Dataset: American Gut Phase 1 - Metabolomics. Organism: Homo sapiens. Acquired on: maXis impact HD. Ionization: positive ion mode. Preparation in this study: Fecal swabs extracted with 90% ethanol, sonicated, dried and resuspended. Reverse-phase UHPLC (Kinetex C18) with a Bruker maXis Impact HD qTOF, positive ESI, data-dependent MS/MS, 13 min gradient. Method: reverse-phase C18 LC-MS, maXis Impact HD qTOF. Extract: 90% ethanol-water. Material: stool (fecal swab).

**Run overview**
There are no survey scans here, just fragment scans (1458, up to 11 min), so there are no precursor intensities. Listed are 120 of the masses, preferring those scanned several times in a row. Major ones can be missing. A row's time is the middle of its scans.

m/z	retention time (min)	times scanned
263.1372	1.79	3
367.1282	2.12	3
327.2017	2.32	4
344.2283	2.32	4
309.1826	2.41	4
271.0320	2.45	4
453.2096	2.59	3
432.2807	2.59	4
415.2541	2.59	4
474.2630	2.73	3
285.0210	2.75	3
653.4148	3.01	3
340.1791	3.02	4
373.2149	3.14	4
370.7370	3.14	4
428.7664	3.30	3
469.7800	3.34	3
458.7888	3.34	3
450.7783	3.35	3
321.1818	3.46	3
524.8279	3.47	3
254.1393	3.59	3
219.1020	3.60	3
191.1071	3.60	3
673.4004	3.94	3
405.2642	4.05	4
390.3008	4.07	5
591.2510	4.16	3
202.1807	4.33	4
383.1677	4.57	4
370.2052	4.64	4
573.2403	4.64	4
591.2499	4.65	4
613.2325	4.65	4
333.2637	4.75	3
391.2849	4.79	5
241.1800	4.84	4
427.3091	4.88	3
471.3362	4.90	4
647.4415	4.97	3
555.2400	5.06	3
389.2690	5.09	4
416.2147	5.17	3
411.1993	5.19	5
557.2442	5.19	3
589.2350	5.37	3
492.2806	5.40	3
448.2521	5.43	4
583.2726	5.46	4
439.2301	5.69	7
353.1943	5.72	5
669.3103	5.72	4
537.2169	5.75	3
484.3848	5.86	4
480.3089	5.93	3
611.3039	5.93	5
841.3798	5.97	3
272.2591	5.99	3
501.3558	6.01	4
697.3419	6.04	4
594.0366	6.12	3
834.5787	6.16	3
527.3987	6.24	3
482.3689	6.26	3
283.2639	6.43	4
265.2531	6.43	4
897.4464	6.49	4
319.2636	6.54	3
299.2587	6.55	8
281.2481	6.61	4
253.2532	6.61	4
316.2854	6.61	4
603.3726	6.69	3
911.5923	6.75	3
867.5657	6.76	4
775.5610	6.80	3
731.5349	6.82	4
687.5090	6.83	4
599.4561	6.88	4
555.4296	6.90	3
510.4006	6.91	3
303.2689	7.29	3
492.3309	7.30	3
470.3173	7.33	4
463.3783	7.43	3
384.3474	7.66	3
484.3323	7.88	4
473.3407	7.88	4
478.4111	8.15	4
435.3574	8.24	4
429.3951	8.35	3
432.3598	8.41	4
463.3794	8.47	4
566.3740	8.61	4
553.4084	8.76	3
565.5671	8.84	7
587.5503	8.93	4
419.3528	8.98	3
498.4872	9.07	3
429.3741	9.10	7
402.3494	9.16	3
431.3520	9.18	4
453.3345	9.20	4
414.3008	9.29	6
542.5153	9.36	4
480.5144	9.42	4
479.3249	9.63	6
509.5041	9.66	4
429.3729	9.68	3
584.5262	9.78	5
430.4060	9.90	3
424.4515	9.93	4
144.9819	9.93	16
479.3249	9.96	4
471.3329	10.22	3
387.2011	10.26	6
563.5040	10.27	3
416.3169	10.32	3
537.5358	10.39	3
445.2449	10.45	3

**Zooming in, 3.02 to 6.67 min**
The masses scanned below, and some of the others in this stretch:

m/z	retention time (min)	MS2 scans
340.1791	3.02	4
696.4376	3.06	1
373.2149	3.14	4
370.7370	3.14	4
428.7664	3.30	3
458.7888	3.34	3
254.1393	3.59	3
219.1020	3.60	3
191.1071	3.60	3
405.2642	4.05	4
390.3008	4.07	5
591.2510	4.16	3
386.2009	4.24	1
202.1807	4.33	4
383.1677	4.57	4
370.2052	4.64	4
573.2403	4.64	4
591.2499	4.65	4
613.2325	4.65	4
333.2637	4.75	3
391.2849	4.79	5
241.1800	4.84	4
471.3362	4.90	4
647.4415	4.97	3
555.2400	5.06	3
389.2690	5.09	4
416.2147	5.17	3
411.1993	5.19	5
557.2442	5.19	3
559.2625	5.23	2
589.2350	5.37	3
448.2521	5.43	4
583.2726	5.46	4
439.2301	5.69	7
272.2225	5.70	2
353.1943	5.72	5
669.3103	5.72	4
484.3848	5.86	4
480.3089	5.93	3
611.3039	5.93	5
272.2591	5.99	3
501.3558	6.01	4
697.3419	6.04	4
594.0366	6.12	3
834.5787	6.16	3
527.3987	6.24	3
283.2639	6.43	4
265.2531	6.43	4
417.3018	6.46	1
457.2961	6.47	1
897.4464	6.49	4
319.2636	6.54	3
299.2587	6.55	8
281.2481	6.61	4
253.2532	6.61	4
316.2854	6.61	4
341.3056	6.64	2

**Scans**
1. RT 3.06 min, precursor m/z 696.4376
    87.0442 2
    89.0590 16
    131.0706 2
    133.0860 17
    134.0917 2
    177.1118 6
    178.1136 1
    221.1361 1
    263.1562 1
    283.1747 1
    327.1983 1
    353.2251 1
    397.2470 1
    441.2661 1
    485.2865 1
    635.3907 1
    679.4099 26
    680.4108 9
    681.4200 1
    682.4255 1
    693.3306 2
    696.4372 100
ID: The ion is C30H66NO16+. Class: Organooxygen compounds.
Peak assignments: 87.0442: C4H7O2+; 89.0590: C4H9O2+; 131.0706: C6H11O3+; 133.0860: C6H13O3+; 177.1118: C8H17O4+; 283.1747: C12H27O7+; 353.2251: C27H29+; 679.4099: C30H63O16+; 696.4372: precursor

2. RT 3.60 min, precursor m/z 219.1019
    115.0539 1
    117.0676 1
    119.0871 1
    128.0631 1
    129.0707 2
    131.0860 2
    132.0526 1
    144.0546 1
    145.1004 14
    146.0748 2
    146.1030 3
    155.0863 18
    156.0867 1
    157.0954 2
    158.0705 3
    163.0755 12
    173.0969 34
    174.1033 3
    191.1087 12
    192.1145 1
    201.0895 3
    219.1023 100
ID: The ion is C13H15O3+.
Peak assignments: 129.0707: C10H9+; 131.0860: C10H11+; 145.1004: C11H13+; 155.0863: C12H11+; 163.0755: C10H11O2+; 173.0969: C12H13O+; 219.1023: precursor

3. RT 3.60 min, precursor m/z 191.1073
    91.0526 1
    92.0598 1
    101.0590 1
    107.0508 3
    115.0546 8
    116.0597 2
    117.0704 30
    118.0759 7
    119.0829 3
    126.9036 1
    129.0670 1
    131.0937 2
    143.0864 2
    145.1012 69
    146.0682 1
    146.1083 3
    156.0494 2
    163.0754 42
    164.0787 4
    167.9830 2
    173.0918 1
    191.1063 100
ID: The ion is C12H15O2+. Possibly formed in the source.
Peak assignments: 115.0546: C9H7+; 117.0704: C9H9+; 145.1012: C11H13+; 163.0754: C10H11O2+; 191.1063: precursor

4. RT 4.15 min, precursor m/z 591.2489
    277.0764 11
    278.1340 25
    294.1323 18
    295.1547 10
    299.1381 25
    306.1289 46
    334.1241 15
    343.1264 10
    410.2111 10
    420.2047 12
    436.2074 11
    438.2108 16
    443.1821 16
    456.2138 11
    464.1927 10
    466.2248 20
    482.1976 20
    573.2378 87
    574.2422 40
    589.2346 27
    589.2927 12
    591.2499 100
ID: C29H32FN8O5+ fits the precursor's mass; [M+H]+ of C29H31FN8O5. Structure not assigned.
Peak assignments: 278.1340: C19H17FN+; 436.2074: C22H26N7O3+; 438.2108: C27H25FN5+; 464.1927: C24H26N5O5+; 573.2378: C29H30FN8O4+; 591.2499: precursor

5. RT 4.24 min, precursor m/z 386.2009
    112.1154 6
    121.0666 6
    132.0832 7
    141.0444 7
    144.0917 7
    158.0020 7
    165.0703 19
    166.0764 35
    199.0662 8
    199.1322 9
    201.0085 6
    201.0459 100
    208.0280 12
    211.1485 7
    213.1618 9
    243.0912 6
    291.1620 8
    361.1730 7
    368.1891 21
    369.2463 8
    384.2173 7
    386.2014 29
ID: Losses from the precursor: H2O to 368.1891. Fragments with one fitting formula: 141.0444 C9H5N2+.

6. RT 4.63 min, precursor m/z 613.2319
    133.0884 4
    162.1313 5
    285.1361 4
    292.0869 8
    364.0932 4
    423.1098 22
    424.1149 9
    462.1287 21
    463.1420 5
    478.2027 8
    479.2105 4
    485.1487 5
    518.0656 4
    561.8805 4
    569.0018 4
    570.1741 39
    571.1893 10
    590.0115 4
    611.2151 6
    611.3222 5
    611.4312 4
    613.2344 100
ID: Ion C33H35FN2NaO7+, likely [M+Na]+ of C33H35FN2O7; structure open. Another ion of the same compound would help confirm this.
Peak assignments: 423.1098: C24H17FN2NaO3+; 462.1287: C27H21NNaO5+; 570.1741: C30H28FN2NaO7+•; 613.2344: precursor

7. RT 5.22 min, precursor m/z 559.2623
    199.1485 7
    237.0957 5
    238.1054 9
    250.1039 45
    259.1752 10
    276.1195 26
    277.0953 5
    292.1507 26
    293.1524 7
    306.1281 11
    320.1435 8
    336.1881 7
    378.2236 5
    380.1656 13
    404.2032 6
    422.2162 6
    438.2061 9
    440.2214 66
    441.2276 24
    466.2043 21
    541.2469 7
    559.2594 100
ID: Ion C33H36FN2O5+, likely [M+H]+ of C33H35FN2O5; structure open.
Peak assignments: 250.1039: C17H13FN+; 276.1195: C19H15FN+; 292.1507: C20H19FN+; 541.2469: C33H34FN2O4+

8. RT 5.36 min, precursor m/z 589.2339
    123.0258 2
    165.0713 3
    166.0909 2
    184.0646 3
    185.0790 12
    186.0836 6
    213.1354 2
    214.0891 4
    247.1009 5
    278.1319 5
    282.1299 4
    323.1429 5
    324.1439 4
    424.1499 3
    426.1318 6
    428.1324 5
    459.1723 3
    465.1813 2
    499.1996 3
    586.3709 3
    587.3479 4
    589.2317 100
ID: No confident match or formula.

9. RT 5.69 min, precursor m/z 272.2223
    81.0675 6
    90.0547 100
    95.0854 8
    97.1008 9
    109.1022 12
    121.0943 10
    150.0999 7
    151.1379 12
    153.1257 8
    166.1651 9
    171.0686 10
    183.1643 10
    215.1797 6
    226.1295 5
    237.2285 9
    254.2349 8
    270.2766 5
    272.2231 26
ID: Ion C15H30NO3+, likely [M+H]+ of C15H29NO3; structure open. Class: Carboxylic acids and derivatives.
Structure candidates for C15H29NO3 [M+H]+, most likely first: 2-(dodecanoylamino)propanoic acid, CCCCCCCCCCCC(=O)NC(C)C(=O)O, p=0.12; N-Dodecanoyl-N-methylglycine, CCCCCCCCCCCC(=O)N(C)CC(=O)O, p=0.10; none of these, p=0.78
Peak assignments: 90.0547: C3H8NO2+; 95.0854: C7H11+; 97.1008: C7H13+; 109.1022: C8H13+; 272.2231: precursor

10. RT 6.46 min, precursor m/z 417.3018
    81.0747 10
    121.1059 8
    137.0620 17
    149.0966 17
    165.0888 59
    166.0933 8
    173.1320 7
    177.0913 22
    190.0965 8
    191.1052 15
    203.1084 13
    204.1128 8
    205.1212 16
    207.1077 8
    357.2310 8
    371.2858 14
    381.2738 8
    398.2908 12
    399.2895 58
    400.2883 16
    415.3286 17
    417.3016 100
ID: The ion is C26H41O4+. A better scan would help confirm this.

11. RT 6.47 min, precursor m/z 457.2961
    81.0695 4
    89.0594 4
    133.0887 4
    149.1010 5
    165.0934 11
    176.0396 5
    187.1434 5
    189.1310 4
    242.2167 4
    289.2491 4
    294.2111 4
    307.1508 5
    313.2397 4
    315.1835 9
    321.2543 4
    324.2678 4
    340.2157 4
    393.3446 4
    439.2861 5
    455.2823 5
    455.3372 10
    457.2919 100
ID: Losses from the precursor: H2O to 439.2861. Fragments with one fitting formula: 89.0594 C4H9O2+, 81.0695 C6H9+.

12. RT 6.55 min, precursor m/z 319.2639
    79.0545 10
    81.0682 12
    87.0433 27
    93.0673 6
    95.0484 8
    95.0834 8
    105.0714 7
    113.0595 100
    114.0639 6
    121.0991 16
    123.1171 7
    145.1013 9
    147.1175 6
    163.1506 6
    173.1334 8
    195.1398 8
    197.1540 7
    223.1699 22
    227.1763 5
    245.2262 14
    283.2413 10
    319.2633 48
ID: The ion is C21H35O2+.
Peak assignments: 79.0545: C6H7+; 87.0433: C4H7O2+; 95.0484: C6H7O+; 113.0595: C6H9O2+; 123.1171: C9H15+; 145.1013: C11H13+; 147.1175: C11H15+; 173.1334: C13H17+; 197.1540: C12H21O2+; 223.1699: C14H23O2+; 245.2262: C18H29+; 283.2413: C21H31+; 319.2633: precursor

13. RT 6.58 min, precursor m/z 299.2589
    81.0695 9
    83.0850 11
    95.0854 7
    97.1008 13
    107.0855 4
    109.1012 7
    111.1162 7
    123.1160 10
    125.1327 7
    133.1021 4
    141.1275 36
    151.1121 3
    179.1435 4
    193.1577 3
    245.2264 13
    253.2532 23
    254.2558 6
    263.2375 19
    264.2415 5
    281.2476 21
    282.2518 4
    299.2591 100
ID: The ion is C18H35O3+. Class: Fatty Acyls.
Peak assignments: 81.0695: C6H9+; 83.0850: C6H11+; 95.0854: C7H11+; 97.1008: C7H13+; 107.0855: C8H11+; 109.1012: C8H13+; 111.1162: C8H15+; 123.1160: C9H15+; 125.1327: C9H17+; 133.1021: C10H13+; 141.1275: C9H17O+; 151.1121: C10H15O+; 245.2264: C18H29+; 253.2532: C17H33O+; 263.2375: C18H31O+; 281.2476: C18H33O2+; 299.2591: precursor

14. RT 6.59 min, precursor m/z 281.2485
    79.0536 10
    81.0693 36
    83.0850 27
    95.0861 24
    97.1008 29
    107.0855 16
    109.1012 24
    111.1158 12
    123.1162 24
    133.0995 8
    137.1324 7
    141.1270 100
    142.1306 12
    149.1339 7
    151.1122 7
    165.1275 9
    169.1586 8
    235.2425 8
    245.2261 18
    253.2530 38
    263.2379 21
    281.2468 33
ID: The ion is C18H33O2+.
Peak assignments: 79.0536: C6H7+; 81.0693: C6H9+; 83.0850: C6H11+; 95.0861: C7H11+; 97.1008: C7H13+; 107.0855: C8H11+; 109.1012: C8H13+; 123.1162: C9H15+; 137.1324: C10H17+; 141.1270: C9H17O+; 151.1122: C10H15O+; 165.1275: C11H17O+; 169.1586: C11H21O+; 235.2425: C17H31+; 245.2261: C18H29+; 253.2530: C17H33O+; 263.2379: C18H31O+; 281.2468: precursor

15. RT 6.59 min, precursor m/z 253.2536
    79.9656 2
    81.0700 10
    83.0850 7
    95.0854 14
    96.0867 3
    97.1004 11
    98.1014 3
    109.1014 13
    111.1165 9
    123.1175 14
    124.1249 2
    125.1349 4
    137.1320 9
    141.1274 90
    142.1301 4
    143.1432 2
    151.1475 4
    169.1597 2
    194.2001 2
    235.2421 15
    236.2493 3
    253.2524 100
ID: The ion is C17H33O+.
Peak assignments: 81.0700: C6H9+; 83.0850: C6H11+; 95.0854: C7H11+; 97.1004: C7H13+; 109.1014: C8H13+; 111.1165: C8H15+; 123.1175: C9H15+; 137.1320: C10H17+; 141.1274: C9H17O+; 151.1475: C11H19+; 235.2421: C17H31+; 253.2524: precursor

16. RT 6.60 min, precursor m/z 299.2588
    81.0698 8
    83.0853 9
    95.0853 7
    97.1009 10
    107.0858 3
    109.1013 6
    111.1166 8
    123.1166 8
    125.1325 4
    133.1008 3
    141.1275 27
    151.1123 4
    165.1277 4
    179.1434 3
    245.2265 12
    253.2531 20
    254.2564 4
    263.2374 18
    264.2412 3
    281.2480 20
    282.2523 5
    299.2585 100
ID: The ion is C18H35O3+. Class: Fatty Acyls.
Peak assignments: 81.0698: C6H9+; 83.0853: C6H11+; 95.0853: C7H11+; 97.1009: C7H13+; 107.0858: C8H11+; 109.1013: C8H13+; 111.1166: C8H15+; 123.1166: C9H15+; 125.1325: C9H17+; 133.1008: C10H13+; 141.1275: C9H17O+; 151.1123: C10H15O+; 245.2265: C18H29+; 253.2531: C17H33O+; 263.2374: C18H31O+; 281.2480: C18H33O2+; 299.2585: precursor

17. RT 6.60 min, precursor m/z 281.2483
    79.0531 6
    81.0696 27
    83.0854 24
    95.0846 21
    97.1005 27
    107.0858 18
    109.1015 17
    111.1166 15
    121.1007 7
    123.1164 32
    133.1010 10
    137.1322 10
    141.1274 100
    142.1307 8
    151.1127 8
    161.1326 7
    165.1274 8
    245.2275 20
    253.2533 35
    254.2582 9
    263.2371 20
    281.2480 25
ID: The ion is C18H33O2+.
Peak assignments: 81.0696: C6H9+; 83.0854: C6H11+; 95.0846: C7H11+; 97.1005: C7H13+; 107.0858: C8H11+; 109.1015: C8H13+; 111.1166: C8H15+; 121.1007: C9H13+; 123.1164: C9H15+; 133.1010: C10H13+; 137.1322: C10H17+; 141.1274: C9H17O+; 151.1127: C10H15O+; 165.1274: C11H17O+; 245.2275: C18H29+; 253.2533: C17H33O+; 263.2371: C18H31O+; 281.2480: precursor

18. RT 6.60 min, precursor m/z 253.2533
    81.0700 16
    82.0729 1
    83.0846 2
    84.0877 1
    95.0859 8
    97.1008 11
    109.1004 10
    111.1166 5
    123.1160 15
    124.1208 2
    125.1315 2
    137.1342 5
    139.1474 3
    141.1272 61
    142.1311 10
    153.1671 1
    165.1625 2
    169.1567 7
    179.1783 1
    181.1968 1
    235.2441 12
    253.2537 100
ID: The ion is C17H33O+.
Peak assignments: 81.0700: C6H9+; 95.0859: C7H11+; 97.1008: C7H13+; 109.1004: C8H13+; 111.1166: C8H15+; 123.1160: C9H15+; 139.1474: C10H19+; 141.1272: C9H17O+; 253.2537: precursor

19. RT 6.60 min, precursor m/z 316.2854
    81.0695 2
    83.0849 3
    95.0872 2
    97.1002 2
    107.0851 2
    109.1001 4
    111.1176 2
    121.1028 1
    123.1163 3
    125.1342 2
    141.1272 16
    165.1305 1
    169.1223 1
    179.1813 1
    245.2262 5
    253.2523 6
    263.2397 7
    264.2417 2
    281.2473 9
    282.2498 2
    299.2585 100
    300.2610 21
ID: Ion C18H38NO3+, likely [M+NH4]+ of C18H34O3; structure open.
Structure candidates for C18H34O3 [M+NH4]+, most likely first: 10-Oxooctadecanoic acid, CCCCCCCCC(=O)CCCCCCCCC(=O)O, p=0.28; FA 18:1+1O, CCCCCCCCC1OC1CCCCCCCC(=O)O, p=0.05; none of these, p=0.67
Peak assignments: 141.1272: C9H17O+; 245.2262: C18H29+; 253.2523: C17H33O+; 281.2473: C18H33O2+; 299.2585: C18H35O3+

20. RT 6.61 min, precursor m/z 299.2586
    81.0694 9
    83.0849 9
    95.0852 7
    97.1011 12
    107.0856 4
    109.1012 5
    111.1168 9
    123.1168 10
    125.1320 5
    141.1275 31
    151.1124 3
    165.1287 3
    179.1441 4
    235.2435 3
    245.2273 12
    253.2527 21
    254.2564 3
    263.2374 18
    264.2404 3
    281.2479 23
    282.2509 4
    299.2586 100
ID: Comes out with scan 19, and together they fit one molecule, C18H34O3, as [M+NH4]+ there and [M+H]+ here. That would make the ion C18H35O3+.
Peak assignments: 81.0694: C6H9+; 83.0849: C6H11+; 95.0852: C7H11+; 97.1011: C7H13+; 107.0856: C8H11+; 109.1012: C8H13+; 111.1168: C8H15+; 123.1168: C9H15+; 125.1320: C9H17+; 141.1275: C9H17O+; 151.1124: C10H15O+; 235.2435: C17H31+; 245.2273: C18H29+; 253.2527: C17H33O+; 263.2374: C18H31O+; 281.2479: C18H33O2+; 299.2586: precursor

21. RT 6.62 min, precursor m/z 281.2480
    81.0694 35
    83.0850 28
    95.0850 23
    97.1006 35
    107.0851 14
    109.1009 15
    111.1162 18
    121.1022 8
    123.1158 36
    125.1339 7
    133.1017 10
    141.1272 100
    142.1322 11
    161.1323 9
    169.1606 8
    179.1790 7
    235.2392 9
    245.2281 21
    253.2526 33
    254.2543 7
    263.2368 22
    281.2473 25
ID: Comes out with scan 19, and together they fit one molecule, C18H34O3, as [M+NH4]+ there and [M+H-H2O]+ here. That would make the ion C18H33O2+.
Peak assignments: 81.0694: C6H9+; 83.0850: C6H11+; 95.0850: C7H11+; 97.1006: C7H13+; 107.0851: C8H11+; 109.1009: C8H13+; 111.1162: C8H15+; 121.1022: C9H13+; 133.1017: C10H13+; 141.1272: C9H17O+; 179.1790: C13H23+; 253.2526: C17H33O+; 263.2368: C18H31O+; 281.2473: precursor

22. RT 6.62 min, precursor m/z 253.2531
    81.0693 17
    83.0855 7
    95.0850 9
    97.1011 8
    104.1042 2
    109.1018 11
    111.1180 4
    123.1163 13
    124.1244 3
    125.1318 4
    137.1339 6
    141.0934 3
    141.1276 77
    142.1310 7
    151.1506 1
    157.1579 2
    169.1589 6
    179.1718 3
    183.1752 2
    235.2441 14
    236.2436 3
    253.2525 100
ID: The ion is C17H33O+.
Peak assignments: 81.0693: C6H9+; 83.0855: C6H11+; 95.0850: C7H11+; 97.1011: C7H13+; 109.1018: C8H13+; 123.1163: C9H15+; 125.1318: C9H17+; 141.1276: C9H17O+; 169.1589: C11H21O+; 253.2525: precursor

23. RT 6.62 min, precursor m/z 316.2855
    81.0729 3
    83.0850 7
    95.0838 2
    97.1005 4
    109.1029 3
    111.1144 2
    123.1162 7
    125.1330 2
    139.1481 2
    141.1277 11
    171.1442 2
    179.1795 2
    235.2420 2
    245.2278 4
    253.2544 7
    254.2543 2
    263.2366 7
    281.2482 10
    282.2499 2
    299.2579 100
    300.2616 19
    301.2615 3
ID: Ion C18H38NO3+, likely [M+NH4]+ of C18H34O3; structure open. Class: Fatty Acyls.
Structure candidates for C18H34O3 [M+NH4]+, most likely first: 10-Oxooctadecanoic acid, CCCCCCCCC(=O)CCCCCCCCC(=O)O, p=0.28; FA 18:1+1O, CCCCCCCCC1OC1CCCCCCCC(=O)O, p=0.05; none of these, p=0.67
Peak assignments: 83.0850: C6H11+; 97.1005: C7H13+; 123.1162: C9H15+; 141.1277: C9H17O+; 245.2278: C18H29+; 263.2366: C18H31O+; 281.2482: C18H33O2+; 299.2579: C18H35O3+

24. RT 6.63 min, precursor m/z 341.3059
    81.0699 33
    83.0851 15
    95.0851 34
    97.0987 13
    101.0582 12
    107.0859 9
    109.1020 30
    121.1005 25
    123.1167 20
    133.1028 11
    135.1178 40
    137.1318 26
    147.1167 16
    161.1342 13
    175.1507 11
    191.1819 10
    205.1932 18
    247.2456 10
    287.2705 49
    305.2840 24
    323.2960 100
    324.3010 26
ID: Ion C21H41O3+, likely [M+H]+ of C21H40O3; structure open.
Structure candidates for C21H40O3 [M+H]+, most likely first: henicosa-12,15-diene-1,2,4-triol, CCCCCC=CCC=CCCCCCCCC(O)CC(O)CO, p=0.27; henicosa-12,15-diene-1,2,3-triol, CCCCCC=CCC=CCCCCCCCCC(O)C(O)CO, p=0.05; none of these, p=0.68
Peak assignments: 81.0699: C6H9+; 83.0851: C6H11+; 95.0851: C7H11+; 107.0859: C8H11+; 109.1020: C8H13+; 121.1005: C9H13+; 123.1167: C9H15+; 135.1178: C10H15+; 137.1318: C10H17+; 147.1167: C11H15+; 305.2840: C21H37O+; 323.2960: C21H39O2+

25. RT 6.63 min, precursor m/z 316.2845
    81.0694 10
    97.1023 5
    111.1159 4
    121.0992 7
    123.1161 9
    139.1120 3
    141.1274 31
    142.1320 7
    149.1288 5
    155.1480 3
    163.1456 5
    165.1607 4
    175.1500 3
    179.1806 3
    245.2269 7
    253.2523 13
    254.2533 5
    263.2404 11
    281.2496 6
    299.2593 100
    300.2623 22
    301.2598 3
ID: Ion C18H38NO3+, likely [M+NH4]+ of C18H34O3; structure open.
Structure candidates for C18H34O3 [M+NH4]+, most likely first: 10-Oxooctadecanoic acid, CCCCCCCCC(=O)CCCCCCCCC(=O)O, p=0.28; FA 18:1+1O, CCCCCCCCC1OC1CCCCCCCC(=O)O, p=0.05; none of these, p=0.67
Peak assignments: 81.0694: C6H9+; 111.1159: C8H15+; 123.1161: C9H15+; 141.1274: C9H17O+; 245.2269: C18H29+; 253.2523: C17H33O+; 299.2593: C18H35O3+

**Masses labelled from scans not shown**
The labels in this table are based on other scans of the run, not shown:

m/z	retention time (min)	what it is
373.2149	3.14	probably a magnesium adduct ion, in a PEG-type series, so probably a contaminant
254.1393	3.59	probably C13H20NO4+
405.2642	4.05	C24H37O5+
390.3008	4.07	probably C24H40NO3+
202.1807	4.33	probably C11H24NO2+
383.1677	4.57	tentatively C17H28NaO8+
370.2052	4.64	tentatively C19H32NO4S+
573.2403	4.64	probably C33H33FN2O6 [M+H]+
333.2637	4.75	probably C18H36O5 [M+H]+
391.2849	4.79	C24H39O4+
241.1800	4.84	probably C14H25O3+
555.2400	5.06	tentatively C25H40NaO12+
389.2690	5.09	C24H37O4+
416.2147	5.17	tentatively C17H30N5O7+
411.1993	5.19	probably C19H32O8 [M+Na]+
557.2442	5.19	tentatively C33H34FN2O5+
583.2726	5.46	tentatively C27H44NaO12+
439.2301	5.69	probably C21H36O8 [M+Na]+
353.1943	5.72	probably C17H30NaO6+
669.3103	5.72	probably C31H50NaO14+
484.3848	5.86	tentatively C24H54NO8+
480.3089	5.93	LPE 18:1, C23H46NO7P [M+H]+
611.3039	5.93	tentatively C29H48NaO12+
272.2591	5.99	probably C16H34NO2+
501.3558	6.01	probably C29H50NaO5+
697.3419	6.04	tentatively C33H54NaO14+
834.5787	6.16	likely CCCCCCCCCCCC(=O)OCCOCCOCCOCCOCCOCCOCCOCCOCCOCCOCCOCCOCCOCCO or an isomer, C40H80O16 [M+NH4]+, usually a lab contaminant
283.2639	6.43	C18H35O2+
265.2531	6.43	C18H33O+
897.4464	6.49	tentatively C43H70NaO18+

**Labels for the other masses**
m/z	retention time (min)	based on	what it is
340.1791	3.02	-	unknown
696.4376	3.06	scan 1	C30H66NO16+
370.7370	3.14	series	likely an ethoxylated polymer, one of a series with steps of C2H4O
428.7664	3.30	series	likely an ethoxylated polymer, one of a series with steps of C2H4O
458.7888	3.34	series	likely an ethoxylated polymer, one of a series with steps of C2H4O
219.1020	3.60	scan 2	C13H15O3+
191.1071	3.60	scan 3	C12H15O2+
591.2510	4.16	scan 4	probably C29H31FN8O5 [M+H]+
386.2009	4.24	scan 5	unknown
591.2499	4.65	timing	probably [M+H]+ of the molecule that gives 613.2325 (C33H35FN2O7)
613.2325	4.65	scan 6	probably C33H35FN2O7 [M+Na]+
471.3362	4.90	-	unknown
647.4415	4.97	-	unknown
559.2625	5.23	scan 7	probably C33H35FN2O5 [M+H]+
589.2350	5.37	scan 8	unknown
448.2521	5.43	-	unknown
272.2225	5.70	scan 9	probably C15H29NO3 [M+H]+
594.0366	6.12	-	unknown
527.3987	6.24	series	likely an ethoxylated polymer, one of a series with steps of C2H4O
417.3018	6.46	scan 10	probably C26H41O4+
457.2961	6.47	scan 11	unknown
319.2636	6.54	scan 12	C21H35O2+
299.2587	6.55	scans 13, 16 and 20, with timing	probably [M+H]+ of the molecule that gives 316.2854 (C18H34O3)
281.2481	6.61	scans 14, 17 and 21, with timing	probably [M+H-H2O]+ of the molecule that gives 316.2854 (C18H34O3)
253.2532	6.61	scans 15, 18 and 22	C17H33O+
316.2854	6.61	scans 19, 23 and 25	probably C18H34O3 [M+NH4]+
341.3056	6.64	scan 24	probably C21H40O3 [M+H]+

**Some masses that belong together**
- At 4.65 min, 2 masses probably come from one molecule, C33H35FN2O7: 613.2325 [M+Na]+ and 591.2499 [M+H]+.
- At 6.61 min, 3 masses probably come from one molecule, C18H34O3: 316.2854 [M+NH4]+, 299.2587 [M+H]+ and 281.2481 [M+H-H2O]+.